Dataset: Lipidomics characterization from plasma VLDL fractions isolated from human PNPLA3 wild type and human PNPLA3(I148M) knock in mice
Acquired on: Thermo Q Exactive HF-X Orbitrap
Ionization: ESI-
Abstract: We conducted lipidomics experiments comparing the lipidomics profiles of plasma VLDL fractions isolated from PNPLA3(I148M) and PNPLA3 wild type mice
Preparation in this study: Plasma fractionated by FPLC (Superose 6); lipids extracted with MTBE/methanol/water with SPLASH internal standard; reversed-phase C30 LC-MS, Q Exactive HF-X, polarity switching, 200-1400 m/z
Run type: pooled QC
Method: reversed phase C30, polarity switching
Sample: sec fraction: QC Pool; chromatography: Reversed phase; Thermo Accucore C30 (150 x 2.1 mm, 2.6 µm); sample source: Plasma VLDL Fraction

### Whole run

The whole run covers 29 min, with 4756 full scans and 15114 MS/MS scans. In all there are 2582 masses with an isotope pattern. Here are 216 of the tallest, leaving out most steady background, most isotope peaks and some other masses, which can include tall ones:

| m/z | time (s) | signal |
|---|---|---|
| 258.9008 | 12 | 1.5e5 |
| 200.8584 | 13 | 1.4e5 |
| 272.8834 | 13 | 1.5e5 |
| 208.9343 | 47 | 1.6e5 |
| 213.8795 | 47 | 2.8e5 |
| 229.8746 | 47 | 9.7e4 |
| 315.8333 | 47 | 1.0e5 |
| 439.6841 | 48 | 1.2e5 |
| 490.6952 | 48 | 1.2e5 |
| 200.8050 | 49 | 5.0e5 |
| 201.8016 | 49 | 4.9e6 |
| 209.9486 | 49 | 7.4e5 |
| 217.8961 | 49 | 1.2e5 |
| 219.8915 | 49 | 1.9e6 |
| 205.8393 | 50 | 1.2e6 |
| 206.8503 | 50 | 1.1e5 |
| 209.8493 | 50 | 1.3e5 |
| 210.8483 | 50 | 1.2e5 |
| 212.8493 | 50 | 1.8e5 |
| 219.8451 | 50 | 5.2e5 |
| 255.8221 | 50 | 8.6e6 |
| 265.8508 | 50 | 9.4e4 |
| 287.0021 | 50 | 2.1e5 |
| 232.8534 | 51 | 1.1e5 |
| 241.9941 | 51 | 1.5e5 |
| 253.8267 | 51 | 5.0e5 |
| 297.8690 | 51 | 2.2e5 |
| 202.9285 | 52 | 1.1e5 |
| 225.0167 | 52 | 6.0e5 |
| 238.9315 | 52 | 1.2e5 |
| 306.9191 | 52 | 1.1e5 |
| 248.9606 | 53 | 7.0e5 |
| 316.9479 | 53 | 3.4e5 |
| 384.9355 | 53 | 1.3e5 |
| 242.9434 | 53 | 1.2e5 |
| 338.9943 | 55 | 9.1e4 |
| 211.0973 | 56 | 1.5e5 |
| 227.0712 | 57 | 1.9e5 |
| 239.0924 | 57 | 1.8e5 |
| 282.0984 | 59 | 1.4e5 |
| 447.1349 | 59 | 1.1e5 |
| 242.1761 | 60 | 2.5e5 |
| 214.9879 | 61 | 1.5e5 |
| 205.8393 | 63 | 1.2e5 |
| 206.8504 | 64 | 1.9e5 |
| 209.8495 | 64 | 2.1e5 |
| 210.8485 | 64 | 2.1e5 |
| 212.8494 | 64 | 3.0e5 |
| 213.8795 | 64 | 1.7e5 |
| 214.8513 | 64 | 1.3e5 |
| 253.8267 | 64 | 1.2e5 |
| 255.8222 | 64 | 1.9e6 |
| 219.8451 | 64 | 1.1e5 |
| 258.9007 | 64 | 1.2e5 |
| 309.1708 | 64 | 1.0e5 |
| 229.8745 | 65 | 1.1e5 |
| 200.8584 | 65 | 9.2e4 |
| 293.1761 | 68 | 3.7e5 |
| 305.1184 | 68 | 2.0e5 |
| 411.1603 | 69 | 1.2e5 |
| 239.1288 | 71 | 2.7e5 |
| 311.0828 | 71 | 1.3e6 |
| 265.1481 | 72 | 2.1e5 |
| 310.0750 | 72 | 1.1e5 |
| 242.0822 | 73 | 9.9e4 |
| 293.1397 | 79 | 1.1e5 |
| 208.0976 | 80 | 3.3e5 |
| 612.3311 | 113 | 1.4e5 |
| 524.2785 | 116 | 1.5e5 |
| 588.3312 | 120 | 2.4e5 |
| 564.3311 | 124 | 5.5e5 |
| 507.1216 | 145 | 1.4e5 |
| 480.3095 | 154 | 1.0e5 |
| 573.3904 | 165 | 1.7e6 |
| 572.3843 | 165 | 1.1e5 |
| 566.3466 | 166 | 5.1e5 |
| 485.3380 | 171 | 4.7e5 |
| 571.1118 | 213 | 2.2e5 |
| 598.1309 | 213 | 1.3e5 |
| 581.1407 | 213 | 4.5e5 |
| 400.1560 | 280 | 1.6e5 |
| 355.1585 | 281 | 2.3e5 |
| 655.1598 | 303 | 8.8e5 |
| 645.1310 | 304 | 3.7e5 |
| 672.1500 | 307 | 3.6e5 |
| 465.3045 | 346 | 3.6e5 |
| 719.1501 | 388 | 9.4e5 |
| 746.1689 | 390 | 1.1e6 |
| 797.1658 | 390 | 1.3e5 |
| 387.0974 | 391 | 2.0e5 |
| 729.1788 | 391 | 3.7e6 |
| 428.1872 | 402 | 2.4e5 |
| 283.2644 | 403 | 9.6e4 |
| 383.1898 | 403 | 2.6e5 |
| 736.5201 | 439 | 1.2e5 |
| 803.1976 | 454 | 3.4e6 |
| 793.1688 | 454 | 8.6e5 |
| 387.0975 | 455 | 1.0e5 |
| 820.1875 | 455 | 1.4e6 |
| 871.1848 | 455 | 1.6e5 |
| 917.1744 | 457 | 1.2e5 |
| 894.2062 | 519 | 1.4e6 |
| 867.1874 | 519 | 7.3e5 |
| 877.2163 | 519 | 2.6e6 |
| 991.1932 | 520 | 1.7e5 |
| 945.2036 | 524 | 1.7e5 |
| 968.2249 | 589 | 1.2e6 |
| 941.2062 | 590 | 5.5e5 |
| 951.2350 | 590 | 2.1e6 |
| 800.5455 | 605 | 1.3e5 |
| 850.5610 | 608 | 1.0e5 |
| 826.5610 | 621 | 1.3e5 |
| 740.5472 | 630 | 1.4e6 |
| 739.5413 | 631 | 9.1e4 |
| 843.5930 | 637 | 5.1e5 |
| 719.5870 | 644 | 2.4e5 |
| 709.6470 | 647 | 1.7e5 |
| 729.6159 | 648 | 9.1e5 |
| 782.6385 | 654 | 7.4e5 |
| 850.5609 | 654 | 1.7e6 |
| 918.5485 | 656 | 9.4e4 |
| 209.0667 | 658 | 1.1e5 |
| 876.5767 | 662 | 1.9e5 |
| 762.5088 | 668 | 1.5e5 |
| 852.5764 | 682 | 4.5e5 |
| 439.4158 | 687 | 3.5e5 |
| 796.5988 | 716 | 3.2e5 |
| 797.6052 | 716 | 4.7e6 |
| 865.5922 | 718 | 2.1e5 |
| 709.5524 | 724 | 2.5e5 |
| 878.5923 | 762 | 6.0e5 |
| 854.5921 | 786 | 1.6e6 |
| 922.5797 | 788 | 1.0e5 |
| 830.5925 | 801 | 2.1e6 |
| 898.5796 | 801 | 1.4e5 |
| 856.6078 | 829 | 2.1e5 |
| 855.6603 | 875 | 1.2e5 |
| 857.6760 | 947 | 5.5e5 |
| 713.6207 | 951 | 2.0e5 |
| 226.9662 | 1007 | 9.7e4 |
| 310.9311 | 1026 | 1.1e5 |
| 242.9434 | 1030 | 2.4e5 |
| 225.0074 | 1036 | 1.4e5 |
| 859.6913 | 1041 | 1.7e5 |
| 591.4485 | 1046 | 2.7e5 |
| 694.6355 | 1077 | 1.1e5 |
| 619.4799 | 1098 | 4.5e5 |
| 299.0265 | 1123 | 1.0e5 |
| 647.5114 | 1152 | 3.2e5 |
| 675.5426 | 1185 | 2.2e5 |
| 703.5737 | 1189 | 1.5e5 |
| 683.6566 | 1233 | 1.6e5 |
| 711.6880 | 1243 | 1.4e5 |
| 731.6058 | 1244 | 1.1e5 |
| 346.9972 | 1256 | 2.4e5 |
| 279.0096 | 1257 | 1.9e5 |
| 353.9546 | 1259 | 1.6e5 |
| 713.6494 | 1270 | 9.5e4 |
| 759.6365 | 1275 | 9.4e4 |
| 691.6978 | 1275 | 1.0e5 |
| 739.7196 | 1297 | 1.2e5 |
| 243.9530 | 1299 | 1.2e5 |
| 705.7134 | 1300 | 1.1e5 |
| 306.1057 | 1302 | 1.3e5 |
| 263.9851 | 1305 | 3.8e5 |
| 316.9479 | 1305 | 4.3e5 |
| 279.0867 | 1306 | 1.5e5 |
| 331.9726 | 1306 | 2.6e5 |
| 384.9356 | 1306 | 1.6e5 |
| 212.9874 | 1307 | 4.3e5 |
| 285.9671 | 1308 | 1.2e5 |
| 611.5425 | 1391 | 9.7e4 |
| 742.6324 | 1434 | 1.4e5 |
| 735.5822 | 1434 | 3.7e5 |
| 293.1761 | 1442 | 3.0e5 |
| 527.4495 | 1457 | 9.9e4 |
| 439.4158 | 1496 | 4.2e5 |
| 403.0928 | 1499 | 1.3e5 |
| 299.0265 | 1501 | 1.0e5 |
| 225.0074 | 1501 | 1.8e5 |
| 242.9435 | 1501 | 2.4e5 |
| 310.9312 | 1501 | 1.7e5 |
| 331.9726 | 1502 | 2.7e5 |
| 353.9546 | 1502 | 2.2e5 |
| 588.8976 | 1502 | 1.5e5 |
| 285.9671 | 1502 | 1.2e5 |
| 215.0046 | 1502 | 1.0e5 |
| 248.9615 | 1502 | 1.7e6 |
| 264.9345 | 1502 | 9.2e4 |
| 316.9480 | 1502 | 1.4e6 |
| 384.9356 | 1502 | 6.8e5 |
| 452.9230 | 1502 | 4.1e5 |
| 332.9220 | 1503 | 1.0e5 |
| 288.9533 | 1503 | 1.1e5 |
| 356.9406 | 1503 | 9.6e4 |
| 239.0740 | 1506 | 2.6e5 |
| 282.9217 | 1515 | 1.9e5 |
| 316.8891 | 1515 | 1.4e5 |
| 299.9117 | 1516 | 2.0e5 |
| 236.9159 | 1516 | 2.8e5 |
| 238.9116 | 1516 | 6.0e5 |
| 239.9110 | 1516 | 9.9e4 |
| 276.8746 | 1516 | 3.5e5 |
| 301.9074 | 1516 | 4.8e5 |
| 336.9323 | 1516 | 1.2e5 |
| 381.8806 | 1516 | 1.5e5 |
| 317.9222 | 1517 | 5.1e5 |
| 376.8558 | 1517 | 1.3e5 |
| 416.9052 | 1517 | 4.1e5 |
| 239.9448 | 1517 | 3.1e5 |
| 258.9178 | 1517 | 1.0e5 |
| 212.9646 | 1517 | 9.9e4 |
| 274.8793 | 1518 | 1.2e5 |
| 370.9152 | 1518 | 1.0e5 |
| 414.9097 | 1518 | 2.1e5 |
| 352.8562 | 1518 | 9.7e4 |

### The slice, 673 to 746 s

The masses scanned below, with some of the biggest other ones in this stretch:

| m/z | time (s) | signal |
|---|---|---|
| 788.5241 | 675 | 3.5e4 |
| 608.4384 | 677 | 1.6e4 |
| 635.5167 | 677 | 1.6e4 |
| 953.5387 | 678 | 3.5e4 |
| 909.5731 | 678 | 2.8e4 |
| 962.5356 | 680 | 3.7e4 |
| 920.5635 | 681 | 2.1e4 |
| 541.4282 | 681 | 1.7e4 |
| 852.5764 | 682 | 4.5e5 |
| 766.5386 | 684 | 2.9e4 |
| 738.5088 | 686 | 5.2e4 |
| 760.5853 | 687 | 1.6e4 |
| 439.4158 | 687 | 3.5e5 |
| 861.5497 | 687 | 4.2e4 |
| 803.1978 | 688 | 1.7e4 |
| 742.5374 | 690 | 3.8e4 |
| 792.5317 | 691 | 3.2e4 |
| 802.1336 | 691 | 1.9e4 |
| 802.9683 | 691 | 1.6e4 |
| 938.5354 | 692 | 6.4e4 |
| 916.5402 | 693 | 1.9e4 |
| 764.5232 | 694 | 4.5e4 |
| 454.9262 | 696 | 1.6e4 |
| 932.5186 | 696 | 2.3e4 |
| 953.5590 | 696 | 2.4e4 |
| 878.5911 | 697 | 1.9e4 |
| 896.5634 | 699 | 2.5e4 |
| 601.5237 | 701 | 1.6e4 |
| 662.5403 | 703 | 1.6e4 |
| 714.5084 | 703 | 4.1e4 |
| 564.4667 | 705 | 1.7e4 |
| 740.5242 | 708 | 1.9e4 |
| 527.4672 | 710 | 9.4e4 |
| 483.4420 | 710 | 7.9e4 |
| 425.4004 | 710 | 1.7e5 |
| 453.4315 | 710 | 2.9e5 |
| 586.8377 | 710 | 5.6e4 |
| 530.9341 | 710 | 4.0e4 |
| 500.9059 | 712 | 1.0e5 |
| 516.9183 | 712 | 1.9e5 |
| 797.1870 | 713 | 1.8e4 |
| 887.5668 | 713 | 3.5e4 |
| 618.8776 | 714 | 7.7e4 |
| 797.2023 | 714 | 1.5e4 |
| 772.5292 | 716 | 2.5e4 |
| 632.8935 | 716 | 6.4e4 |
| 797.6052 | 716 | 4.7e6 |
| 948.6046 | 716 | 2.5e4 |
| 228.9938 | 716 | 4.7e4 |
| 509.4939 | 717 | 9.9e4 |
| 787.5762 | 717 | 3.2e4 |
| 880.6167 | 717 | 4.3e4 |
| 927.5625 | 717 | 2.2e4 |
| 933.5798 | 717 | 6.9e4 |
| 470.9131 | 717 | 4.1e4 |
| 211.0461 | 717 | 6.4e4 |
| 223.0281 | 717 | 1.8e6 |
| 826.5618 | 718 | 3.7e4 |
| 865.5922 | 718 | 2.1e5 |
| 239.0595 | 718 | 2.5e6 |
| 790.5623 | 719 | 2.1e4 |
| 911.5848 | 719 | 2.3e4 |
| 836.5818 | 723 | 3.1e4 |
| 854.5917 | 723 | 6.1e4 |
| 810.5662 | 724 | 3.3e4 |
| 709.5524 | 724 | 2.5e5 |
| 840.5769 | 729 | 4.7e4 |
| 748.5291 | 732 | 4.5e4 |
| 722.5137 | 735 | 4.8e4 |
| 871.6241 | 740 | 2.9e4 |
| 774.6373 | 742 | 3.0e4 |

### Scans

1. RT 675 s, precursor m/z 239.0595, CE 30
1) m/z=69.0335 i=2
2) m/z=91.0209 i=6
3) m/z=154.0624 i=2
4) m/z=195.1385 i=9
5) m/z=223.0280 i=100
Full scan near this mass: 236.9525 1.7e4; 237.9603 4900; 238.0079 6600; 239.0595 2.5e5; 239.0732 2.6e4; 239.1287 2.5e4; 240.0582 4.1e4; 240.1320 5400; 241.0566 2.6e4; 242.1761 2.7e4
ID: Ranked ion formulas (unconfirmed): C11H12ClN2O2-, score 0.39; C8H15O6S-, score 0.21. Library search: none.

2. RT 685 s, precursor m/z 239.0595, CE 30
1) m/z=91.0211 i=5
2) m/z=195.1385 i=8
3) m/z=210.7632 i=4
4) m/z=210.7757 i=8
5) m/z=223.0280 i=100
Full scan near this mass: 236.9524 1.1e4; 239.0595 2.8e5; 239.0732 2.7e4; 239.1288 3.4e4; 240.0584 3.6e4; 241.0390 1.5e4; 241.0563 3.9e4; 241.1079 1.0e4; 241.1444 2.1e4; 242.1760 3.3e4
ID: Ranked ion formulas (unconfirmed): C8H15O6S-, score 0.52; C11H12ClN2O2-, score 0.19. If right, neutral C8H16O6S, [M-H]-. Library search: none.

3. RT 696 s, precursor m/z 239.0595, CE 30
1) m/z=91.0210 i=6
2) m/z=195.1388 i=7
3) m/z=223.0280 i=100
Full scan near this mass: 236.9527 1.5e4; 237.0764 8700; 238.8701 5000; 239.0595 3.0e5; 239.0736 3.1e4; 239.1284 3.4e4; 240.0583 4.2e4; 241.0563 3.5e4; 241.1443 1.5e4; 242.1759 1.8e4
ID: Ranked ion formulas (unconfirmed): C11H12ClN2O2-, score 0.54; C8H15O6S-, score 0.08. If right, neutral C11H13ClN2O2, [M-H]-. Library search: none.

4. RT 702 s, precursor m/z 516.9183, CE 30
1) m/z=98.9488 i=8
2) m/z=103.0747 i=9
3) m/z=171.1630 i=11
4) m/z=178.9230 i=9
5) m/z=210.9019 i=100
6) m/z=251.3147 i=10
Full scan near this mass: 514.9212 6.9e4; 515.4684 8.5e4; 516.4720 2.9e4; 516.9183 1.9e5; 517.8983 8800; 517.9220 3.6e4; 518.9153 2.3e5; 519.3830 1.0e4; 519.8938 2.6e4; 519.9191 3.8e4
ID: Reads as inorganic or metal-containing ion.

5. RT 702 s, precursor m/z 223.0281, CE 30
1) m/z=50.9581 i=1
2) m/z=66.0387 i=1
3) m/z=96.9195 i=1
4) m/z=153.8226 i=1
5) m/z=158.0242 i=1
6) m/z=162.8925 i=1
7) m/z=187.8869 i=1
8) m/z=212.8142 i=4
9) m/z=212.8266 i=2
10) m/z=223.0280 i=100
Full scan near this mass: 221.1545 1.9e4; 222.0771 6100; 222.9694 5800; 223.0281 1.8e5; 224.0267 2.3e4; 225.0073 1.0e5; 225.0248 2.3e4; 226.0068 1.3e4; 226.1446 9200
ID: Reads as inorganic or metal-containing ion.

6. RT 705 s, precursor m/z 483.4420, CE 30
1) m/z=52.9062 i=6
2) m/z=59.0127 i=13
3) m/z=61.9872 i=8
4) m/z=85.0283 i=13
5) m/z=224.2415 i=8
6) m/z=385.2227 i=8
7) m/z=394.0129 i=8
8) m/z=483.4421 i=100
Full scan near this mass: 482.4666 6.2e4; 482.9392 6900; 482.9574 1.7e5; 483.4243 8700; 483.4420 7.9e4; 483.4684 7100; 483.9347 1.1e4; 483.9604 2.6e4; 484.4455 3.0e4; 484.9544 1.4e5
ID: Ion formula probably C30H59O4-. The spectrum may be mixed.

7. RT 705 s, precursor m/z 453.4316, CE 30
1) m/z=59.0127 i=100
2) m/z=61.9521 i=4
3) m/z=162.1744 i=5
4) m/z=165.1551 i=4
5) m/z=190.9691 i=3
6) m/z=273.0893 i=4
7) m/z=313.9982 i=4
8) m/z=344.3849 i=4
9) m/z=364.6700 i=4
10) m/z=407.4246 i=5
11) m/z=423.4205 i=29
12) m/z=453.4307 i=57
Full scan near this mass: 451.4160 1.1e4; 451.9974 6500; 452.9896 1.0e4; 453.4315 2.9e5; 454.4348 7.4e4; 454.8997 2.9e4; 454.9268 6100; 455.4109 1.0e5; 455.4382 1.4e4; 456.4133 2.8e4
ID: Neutral losses: CH2O to 423.4205. Composition C29H57O3-; not identified further.

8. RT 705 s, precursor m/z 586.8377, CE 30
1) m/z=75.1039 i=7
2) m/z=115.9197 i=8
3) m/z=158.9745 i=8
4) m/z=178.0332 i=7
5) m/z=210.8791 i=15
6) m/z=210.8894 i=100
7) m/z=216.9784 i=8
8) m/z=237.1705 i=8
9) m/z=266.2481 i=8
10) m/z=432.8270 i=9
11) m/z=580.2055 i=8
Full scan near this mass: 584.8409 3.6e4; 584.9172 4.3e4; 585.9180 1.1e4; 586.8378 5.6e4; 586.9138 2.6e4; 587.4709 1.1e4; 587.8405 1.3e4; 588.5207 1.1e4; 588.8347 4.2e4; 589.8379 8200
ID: Reads as inorganic or metal-containing ion.

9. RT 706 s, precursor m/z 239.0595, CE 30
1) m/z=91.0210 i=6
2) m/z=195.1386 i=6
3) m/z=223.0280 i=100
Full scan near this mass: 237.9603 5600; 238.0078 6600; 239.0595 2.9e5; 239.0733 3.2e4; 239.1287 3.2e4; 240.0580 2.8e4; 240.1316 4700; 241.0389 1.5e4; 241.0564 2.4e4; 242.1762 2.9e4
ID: Ranked ion formulas (unconfirmed): C11H12ClN2O2-, score 0.57; C8H15O6S-, score 0.15. If right, neutral C11H13ClN2O2, [M-H]-. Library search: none.

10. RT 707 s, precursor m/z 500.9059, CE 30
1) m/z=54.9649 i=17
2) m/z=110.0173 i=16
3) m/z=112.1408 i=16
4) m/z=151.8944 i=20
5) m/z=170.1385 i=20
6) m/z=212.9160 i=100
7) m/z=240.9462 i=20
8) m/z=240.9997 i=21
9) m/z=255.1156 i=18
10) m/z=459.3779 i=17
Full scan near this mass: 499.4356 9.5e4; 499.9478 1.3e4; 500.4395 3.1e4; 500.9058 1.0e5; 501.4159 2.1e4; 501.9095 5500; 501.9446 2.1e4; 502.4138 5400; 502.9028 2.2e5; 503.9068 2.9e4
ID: Ranked ion formulas (unconfirmed): C16H10BrN2O8S2-, score 0.09. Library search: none.

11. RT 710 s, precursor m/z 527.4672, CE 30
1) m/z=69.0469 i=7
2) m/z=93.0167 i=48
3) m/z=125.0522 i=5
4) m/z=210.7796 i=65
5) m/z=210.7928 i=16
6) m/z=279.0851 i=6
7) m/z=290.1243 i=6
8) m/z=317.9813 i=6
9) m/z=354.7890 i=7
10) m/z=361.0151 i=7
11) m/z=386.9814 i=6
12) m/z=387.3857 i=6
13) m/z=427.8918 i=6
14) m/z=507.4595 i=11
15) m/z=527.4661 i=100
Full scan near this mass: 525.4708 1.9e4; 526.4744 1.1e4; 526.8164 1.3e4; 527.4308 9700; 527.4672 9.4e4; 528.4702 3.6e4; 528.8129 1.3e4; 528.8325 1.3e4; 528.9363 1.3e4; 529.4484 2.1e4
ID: Ion formula probably C32H63O5-. Another ion of the same compound would help confirm this. Some main peaks are unassigned, so the spectrum may be mixed.

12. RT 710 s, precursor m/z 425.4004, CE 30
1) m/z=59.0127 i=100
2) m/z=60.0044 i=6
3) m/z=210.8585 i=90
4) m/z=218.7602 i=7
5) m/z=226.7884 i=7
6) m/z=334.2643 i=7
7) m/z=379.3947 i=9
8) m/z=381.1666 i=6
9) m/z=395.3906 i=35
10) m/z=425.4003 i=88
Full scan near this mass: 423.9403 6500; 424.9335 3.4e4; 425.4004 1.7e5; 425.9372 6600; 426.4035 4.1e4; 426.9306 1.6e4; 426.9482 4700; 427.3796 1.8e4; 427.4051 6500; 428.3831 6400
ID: Composition C27H53O3-; not identified further.

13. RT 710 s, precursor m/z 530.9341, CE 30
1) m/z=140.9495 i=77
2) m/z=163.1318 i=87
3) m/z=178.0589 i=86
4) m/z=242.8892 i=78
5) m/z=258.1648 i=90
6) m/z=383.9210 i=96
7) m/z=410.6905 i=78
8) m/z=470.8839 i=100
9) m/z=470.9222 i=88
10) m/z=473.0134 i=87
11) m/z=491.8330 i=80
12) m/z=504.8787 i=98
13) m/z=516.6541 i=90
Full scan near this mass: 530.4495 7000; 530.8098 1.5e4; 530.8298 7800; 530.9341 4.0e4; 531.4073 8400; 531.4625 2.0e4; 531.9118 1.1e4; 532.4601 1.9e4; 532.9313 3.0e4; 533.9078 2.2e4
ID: Reads as inorganic or metal-containing ion.

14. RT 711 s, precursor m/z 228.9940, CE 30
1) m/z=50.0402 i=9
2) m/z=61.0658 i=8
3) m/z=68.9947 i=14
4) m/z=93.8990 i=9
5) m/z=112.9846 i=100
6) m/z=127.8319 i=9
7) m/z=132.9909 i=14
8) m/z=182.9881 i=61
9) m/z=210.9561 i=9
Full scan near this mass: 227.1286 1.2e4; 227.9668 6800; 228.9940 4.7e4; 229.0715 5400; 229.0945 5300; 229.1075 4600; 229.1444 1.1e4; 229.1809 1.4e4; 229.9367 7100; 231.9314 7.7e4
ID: Composition C4H3F6O4-; not identified further.

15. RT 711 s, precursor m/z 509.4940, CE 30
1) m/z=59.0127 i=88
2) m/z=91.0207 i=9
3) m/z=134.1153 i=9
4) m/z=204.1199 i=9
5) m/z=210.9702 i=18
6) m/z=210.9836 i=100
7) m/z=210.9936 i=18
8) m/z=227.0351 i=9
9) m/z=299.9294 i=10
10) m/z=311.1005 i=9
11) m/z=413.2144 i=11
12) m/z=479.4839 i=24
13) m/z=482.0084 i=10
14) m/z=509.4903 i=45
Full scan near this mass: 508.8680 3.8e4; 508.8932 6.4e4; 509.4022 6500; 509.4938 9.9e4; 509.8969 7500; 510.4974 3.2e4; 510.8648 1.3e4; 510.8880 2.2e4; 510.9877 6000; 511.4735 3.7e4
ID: Ion formula probably C33H65O3-.

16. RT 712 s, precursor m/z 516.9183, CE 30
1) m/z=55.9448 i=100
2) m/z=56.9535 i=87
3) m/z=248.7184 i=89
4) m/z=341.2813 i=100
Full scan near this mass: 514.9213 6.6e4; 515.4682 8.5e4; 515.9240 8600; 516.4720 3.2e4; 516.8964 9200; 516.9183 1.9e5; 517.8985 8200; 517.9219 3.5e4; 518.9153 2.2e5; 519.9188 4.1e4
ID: Reads as inorganic or metal-containing ion.

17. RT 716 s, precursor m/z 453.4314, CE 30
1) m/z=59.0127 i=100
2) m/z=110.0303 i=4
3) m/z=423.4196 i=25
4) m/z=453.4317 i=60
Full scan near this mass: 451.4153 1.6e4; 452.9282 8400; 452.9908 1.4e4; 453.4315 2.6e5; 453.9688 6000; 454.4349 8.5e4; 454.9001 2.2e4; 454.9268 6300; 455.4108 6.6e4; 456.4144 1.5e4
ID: Neutral losses: CH2O to 423.4196. Ion formula probably C29H57O3-.

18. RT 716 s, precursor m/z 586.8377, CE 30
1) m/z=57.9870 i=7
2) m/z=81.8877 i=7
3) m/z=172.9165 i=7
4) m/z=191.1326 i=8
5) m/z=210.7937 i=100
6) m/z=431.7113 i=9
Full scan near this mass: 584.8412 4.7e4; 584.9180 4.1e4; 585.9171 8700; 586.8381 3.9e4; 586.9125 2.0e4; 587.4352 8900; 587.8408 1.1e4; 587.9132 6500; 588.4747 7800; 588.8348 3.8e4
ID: Reads as inorganic or metal-containing ion.

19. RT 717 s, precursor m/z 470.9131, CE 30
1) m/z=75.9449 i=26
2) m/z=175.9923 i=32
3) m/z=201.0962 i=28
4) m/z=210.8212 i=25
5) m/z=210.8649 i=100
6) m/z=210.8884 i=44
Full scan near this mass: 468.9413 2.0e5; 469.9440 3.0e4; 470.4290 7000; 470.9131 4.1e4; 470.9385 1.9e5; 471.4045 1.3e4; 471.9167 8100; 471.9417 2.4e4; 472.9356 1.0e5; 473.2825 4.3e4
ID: Reads as inorganic or metal-containing ion. The spectrum may be mixed.

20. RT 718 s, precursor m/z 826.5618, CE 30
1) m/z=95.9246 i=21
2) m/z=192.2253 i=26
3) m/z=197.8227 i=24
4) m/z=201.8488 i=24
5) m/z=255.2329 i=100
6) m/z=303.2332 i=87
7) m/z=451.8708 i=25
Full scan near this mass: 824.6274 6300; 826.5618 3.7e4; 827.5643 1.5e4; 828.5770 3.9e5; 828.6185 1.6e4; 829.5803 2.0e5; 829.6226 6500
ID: Likely the lipid PC 36:4 (C44H80NO8P, [M+HCOO]-).

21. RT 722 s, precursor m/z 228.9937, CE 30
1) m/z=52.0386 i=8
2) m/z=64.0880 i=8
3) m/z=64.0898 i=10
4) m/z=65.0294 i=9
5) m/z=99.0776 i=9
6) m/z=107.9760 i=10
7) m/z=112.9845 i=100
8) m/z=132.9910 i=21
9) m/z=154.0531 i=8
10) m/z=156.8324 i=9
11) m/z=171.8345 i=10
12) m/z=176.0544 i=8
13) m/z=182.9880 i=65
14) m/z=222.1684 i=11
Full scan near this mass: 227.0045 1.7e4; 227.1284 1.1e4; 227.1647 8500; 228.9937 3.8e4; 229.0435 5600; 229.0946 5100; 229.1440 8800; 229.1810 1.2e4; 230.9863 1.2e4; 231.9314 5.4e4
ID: Neutral losses: CH2O2 to 182.9880. Composition C4H3F6O4-; not identified further. A better scan would help confirm this.

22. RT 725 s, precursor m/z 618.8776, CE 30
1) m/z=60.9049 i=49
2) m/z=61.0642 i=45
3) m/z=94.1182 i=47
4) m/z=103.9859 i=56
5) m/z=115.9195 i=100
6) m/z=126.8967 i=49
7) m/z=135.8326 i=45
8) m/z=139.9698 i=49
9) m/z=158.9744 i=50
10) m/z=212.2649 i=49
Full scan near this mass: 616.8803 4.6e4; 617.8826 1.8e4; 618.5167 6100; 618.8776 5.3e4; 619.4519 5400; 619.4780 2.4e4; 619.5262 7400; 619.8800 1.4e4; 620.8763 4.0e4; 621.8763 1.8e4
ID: Reads as inorganic or metal-containing ion.

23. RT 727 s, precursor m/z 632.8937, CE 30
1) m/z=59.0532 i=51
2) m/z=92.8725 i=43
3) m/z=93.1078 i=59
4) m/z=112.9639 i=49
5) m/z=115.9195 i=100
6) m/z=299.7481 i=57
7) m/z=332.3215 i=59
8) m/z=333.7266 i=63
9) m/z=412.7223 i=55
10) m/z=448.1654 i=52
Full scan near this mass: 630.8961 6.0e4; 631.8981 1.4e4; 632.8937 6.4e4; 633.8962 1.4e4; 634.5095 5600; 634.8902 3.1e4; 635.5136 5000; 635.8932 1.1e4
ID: Reads as inorganic or metal-containing ion.

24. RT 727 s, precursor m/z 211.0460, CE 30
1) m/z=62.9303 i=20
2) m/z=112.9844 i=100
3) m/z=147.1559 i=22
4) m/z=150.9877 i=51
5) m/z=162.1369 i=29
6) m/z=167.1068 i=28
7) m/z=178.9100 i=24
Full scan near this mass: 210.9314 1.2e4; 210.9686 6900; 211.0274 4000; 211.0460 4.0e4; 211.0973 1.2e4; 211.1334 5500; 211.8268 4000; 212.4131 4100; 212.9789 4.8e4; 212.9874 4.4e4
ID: Reads as inorganic or metal-containing ion.

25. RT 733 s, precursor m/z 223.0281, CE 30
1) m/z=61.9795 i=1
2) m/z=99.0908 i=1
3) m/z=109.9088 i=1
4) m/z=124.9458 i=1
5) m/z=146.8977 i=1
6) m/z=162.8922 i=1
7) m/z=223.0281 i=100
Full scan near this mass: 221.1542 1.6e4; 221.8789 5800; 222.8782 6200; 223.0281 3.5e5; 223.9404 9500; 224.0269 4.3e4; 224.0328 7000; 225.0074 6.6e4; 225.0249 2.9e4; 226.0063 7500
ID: Reads as inorganic or metal-containing ion.

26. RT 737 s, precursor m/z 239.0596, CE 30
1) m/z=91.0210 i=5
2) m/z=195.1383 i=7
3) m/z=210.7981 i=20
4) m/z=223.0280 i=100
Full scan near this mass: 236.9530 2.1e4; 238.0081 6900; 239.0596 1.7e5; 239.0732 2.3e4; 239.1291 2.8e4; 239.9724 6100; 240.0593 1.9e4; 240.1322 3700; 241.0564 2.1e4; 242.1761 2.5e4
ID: Ranked ion formulas (unconfirmed): C8H15O6S-, score 0.26; C11H12ClN2O2-, score 0.16. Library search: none.

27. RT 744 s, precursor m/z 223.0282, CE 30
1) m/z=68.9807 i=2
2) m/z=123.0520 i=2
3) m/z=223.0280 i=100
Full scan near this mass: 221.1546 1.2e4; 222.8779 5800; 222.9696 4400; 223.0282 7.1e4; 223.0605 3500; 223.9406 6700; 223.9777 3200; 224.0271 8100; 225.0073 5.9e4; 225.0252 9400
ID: Reads as inorganic or metal-containing ion. A better scan would help confirm this.

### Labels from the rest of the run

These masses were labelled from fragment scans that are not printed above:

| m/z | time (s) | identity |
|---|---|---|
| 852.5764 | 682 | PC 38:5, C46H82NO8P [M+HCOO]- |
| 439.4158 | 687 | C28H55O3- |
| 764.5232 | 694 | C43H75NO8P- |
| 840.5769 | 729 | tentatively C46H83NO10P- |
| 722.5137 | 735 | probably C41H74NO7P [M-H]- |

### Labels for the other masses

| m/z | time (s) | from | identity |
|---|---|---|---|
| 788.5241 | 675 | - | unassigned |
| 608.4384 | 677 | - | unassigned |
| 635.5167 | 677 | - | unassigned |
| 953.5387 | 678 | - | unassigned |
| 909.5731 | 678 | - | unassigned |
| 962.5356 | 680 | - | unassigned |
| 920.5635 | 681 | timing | probably [M+HCOO+HCOONa]- of the molecule that gives 852.5764 (PC 38:5) |
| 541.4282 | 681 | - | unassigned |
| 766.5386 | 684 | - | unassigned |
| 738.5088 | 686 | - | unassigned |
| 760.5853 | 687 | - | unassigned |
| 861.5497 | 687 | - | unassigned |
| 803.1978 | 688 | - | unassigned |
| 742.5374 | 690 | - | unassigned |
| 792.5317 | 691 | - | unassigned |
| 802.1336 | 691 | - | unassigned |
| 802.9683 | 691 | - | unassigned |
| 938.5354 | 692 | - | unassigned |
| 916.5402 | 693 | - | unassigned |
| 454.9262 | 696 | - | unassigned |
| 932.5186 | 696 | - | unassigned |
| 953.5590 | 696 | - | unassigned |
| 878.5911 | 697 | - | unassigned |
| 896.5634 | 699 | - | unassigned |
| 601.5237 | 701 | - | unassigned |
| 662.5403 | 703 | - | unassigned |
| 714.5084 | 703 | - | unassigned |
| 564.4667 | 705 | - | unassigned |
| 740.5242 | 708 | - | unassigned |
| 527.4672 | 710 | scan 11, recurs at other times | tentatively C32H63O5- (the spectrum may be mixed) (perhaps background, or a peak's tail) |
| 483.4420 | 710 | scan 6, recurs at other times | tentatively C30H59O4- (the spectrum may be mixed) (perhaps background, or a peak's tail) |
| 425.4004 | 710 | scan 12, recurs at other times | probably C27H53O3- (perhaps background, or a peak's tail) |
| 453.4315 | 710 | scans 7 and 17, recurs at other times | probably C29H57O3- (perhaps background, or a peak's tail) |
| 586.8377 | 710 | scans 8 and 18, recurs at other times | probably an inorganic or metal-containing ion (perhaps background, or a peak's tail) |
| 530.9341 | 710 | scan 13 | probably an inorganic or metal-containing ion |
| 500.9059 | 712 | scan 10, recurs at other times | unassigned (perhaps background, or a peak's tail) |
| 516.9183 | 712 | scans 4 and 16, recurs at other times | probably an inorganic or metal-containing ion (perhaps background, or a peak's tail) |
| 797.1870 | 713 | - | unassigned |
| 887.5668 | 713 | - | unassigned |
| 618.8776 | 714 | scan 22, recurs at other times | probably an inorganic or metal-containing ion (perhaps background, or a peak's tail) |
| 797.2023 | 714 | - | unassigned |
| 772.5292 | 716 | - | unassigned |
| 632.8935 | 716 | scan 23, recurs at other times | probably an inorganic or metal-containing ion (perhaps background, or a peak's tail) |
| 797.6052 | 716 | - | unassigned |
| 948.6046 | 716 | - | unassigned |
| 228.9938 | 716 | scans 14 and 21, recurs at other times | C4H3F6O4- (perhaps background, or a peak's tail) |
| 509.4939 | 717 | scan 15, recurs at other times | tentatively C33H65O3- (perhaps background, or a peak's tail) |
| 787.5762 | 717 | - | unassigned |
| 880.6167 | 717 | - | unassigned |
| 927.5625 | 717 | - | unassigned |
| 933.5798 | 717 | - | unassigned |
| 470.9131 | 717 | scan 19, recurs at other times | probably an inorganic or metal-containing ion (perhaps background, or a peak's tail) |
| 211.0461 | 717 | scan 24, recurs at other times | probably an inorganic or metal-containing ion (perhaps background, or a peak's tail) |
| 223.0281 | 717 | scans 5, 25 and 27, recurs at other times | probably an inorganic or metal-containing ion (perhaps background, or a peak's tail) |
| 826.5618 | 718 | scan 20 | likely PC 36:4, C44H80NO8P [M+HCOO]- |
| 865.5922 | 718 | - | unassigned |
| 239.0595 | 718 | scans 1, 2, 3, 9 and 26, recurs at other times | unassigned (perhaps background, or a peak's tail) |
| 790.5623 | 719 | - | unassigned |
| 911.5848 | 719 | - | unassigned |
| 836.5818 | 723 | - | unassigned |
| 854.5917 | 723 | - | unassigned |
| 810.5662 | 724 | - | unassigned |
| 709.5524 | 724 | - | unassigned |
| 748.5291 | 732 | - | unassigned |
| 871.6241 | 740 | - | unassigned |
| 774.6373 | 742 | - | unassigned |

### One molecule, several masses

- At 682 s, 2 masses probably come from one molecule, PC 38:5 (C46H82NO8P): 852.5764 [M+HCOO]- and 920.5635 [M+HCOO+HCOONa]-.